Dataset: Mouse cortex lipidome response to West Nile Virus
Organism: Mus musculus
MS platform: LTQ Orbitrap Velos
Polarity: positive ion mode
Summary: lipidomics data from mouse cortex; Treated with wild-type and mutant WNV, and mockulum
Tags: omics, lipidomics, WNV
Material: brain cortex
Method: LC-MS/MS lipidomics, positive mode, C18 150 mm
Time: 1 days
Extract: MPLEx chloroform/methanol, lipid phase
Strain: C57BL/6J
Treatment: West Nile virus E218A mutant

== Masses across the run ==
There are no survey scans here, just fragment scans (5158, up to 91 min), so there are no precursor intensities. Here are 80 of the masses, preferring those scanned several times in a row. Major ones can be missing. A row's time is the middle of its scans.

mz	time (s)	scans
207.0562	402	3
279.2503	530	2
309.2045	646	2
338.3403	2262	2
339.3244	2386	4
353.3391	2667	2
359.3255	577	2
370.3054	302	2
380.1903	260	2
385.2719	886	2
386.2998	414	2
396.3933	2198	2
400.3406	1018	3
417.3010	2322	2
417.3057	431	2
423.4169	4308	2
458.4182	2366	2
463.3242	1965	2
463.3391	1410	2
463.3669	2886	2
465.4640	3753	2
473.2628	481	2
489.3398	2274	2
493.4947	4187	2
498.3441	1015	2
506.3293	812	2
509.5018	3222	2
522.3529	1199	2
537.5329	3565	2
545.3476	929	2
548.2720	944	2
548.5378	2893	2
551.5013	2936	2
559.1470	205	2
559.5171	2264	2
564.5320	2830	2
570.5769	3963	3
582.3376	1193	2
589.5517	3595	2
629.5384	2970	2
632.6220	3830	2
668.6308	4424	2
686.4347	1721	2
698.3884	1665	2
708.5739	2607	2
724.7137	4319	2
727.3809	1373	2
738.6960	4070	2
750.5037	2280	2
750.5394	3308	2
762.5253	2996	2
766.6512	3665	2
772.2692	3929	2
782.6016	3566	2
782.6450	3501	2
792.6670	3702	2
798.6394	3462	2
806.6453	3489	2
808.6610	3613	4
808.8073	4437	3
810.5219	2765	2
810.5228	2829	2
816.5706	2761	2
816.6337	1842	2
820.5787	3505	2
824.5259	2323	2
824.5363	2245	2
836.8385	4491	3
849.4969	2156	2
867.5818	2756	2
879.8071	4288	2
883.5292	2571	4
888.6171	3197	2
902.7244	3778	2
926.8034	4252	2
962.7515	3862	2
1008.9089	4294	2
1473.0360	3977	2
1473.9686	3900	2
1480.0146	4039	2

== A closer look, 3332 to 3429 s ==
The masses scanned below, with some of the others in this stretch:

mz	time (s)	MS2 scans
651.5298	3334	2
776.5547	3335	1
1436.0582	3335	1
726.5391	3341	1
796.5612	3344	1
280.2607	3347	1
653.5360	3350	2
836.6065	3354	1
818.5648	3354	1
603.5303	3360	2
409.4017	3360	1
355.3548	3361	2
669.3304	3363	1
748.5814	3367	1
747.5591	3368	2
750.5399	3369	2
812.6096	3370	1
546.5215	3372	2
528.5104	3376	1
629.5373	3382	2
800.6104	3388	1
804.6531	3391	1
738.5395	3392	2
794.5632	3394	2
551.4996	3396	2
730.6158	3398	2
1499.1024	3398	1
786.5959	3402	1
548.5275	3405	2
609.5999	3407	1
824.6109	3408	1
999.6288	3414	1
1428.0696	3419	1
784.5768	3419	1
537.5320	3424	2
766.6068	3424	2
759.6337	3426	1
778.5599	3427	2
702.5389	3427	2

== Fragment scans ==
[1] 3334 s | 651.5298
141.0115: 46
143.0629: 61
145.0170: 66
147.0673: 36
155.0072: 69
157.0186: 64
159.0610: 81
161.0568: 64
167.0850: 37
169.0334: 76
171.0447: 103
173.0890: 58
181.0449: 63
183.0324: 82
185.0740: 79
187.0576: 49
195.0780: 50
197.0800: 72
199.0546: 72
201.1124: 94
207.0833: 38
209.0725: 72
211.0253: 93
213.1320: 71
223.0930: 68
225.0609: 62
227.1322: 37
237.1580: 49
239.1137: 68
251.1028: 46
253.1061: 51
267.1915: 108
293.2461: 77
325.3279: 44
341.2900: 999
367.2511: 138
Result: Ion formula C43H71O4+; adduct and structure open. This scan alone may not settle the call. Some main peaks are unassigned, so the spectrum may be mixed.

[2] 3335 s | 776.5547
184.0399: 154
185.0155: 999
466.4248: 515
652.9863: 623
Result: Assigned ions: 466.4248 C29H56NO3+, 184.0399 C11H6NO2+. Best ion formula, uncertain: C45H79NO7P+.

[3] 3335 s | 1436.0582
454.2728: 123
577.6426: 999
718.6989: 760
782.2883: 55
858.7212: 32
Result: Best ion formula, uncertain: C78H153N2O16P2+. Another ion of the same compound would help confirm this. Some main peaks are unassigned, so the spectrum may be mixed.

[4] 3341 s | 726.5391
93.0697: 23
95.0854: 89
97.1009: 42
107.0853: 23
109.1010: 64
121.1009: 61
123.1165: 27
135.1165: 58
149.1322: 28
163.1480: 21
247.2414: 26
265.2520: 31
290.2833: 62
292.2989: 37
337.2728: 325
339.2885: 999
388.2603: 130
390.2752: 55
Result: Assigned ions: 388.2603 C20H39NO4P+, 339.2885 C21H39O3+, 337.2728 C21H37O3+, 290.2833 C20H36N+, 109.1010 C8H13+, 95.0854 C7H11+. Ion C41H77NO7P+, likely [M+H]+ of C41H76NO7P; structure open.

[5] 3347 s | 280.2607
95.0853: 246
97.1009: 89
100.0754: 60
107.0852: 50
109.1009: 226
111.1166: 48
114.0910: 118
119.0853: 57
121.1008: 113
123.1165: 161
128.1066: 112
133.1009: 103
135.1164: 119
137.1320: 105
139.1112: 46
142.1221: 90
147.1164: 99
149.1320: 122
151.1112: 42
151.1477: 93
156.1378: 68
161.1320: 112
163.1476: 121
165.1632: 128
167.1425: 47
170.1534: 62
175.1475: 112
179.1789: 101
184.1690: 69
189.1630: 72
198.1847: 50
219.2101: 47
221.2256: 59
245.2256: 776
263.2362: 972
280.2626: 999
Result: Neutral losses: H2O + NH3 to 245.2256. Tentatively the lipid FA 18:2 amide (C18H33NO, [M+H]+). This scan alone may not settle the call.

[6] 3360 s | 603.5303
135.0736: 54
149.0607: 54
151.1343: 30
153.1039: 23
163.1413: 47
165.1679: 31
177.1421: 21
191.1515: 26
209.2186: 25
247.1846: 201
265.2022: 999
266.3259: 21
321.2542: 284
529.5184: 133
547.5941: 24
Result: Ion formula C39H71O4+; adduct and structure open. This scan alone may not settle the call.

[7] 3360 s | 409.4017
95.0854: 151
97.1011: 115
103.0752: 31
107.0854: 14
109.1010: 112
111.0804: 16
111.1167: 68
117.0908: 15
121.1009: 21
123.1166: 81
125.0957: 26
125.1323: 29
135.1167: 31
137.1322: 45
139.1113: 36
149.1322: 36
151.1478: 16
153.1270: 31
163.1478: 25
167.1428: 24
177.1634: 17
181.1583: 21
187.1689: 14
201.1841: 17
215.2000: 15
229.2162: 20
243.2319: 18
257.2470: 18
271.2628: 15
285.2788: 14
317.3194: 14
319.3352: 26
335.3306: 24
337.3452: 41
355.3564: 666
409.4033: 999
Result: Formula candidates: C27H53O2+ 0.88. The first would be C27H52O2 as [M+H]+. Assuming C27H53O2+: fragments: 355.3564 C23H47O2+, 109.1010 C8H13+, 97.1011 C7H13+, 95.0854 C7H11+. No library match.

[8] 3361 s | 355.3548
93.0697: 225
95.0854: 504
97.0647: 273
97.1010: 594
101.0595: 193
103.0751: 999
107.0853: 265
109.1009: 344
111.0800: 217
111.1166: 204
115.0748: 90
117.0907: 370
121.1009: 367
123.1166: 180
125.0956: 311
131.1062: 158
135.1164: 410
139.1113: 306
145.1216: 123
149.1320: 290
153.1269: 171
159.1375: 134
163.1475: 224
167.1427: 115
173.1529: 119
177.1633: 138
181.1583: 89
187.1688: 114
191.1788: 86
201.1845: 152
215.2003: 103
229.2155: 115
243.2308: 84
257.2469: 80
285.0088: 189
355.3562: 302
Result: Assigned ions: 135.1164 C10H15+, 121.1009 C9H13+, 117.0907 C6H13O2+, 103.0751 C5H11O2+, 97.1010 C7H13+, 95.0854 C7H11+. Ion formula C23H47O2+; adduct and structure open.

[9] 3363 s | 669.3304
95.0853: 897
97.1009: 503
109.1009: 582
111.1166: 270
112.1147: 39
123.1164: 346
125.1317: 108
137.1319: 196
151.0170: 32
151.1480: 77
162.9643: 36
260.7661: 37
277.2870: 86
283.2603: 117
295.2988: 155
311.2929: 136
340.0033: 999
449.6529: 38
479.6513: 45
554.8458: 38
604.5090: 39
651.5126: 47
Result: Small ions: 123.1164 C9H15+, 111.1166 C8H15+, 109.1009 C8H13+, 97.1009 C7H13+, 95.0853 C7H11+. No formula scored well. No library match.

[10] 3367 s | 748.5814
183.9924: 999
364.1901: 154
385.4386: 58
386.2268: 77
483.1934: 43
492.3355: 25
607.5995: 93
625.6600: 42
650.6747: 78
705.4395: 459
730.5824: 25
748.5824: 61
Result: Ion formula C41H83NO8P+; adduct and structure open. Class: Glycerophospholipids.

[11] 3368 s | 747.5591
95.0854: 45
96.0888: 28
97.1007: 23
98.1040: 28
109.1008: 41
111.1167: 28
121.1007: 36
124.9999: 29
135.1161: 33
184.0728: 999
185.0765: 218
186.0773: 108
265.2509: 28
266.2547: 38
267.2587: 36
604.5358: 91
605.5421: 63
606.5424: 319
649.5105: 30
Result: Neutral losses: C2H8NO4P to 606.5424. Best ion formula, uncertain: C40H80N2O8P+. This scan alone may not settle the call.

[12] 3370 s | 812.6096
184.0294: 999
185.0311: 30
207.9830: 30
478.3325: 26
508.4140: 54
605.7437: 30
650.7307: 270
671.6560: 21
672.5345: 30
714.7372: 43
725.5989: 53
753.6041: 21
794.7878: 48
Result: Best ion formula, uncertain: C44H88NNaO8P+.

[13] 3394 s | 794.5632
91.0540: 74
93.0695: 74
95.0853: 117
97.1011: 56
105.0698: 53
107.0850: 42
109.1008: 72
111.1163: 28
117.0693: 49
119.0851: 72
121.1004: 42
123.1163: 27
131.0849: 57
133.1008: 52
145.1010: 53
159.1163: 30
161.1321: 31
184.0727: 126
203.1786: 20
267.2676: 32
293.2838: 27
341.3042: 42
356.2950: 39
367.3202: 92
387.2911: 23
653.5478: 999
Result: Peaks explained: 367.3202 C23H43O3+, 184.0727 C5H15NO4P+, 109.1008 C8H13+, 95.0853 C7H11+, 93.0695 C7H9+, 91.0540 C7H7+. Ion formula C45H81NO8P+; adduct and structure open.

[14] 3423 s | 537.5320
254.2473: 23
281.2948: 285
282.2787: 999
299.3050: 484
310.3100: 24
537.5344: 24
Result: Fragment formulas: 299.3050 C18H39N2O+, 282.2787 C18H36NO+, 281.2948 C18H37N2+. Likely N-[2-(hexadecanoylamino)ethyl]hexadecanamide, CCCCCCCCCCCCCCCC(=O)NCCNC(=O)CCCCCCCCCCCCCCC or a close isomer (C34H68N2O2, [M+H]+).

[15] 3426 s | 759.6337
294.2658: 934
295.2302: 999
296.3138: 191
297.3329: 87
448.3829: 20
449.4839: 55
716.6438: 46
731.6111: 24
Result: Likely the lipid SM 38:1;O2 (C43H87N2O6P, [M+H]+).

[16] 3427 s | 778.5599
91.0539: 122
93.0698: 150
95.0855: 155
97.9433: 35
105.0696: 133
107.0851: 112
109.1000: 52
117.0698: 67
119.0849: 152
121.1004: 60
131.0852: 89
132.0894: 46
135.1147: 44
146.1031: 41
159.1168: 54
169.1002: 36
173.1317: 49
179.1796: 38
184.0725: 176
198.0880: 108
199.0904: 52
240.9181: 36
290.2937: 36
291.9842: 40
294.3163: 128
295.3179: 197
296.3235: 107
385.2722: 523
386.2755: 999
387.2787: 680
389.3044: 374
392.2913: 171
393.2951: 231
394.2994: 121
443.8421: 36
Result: Small ions: 119.0849 C9H11+, 105.0696 C8H9+, 95.0855 C7H11+, 93.0698 C7H9+, 91.0539 C7H7+. No formula scored well. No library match.

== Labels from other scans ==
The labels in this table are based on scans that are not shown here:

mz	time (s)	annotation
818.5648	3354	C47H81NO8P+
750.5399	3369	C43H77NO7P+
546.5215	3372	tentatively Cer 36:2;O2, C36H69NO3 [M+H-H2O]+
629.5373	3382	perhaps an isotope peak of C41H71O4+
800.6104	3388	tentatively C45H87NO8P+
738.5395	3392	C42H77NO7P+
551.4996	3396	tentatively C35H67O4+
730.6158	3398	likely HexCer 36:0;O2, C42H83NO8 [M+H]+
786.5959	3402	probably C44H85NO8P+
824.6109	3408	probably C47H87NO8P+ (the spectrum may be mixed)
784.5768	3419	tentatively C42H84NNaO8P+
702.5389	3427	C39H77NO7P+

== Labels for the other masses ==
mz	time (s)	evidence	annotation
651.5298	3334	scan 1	probably C43H71O4+ (the spectrum may be mixed)
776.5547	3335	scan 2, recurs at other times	tentatively C45H79NO7P+ (perhaps background, or a peak's tail)
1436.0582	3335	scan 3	tentatively C78H153N2O16P2+ (the spectrum may be mixed)
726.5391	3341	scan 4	probably C41H76NO7P [M+H]+
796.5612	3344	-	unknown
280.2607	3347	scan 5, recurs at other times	tentatively FA 18:2 amide, C18H33NO [M+H]+ (perhaps background, or a peak's tail)
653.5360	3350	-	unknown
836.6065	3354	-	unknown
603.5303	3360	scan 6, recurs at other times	probably C39H71O4+ (perhaps background, or a peak's tail)
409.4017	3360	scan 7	unknown
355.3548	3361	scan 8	C23H47O2+
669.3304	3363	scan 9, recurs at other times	unknown (perhaps background, or a peak's tail)
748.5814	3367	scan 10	C41H83NO8P+
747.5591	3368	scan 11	tentatively C40H80N2O8P+
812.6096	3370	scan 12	tentatively C44H88NNaO8P+
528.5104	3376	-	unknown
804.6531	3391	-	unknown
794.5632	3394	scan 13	C45H81NO8P+
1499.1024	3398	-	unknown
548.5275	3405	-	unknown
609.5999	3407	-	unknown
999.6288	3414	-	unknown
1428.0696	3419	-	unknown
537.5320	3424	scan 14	likely N-[2-(hexadecanoylamino)ethyl]hexadecanamide or an isomer, C34H68N2O2 [M+H]+, usually a lab contaminant
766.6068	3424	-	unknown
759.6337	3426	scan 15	likely SM 38:1;O2, C43H87N2O6P [M+H]+
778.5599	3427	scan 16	unknown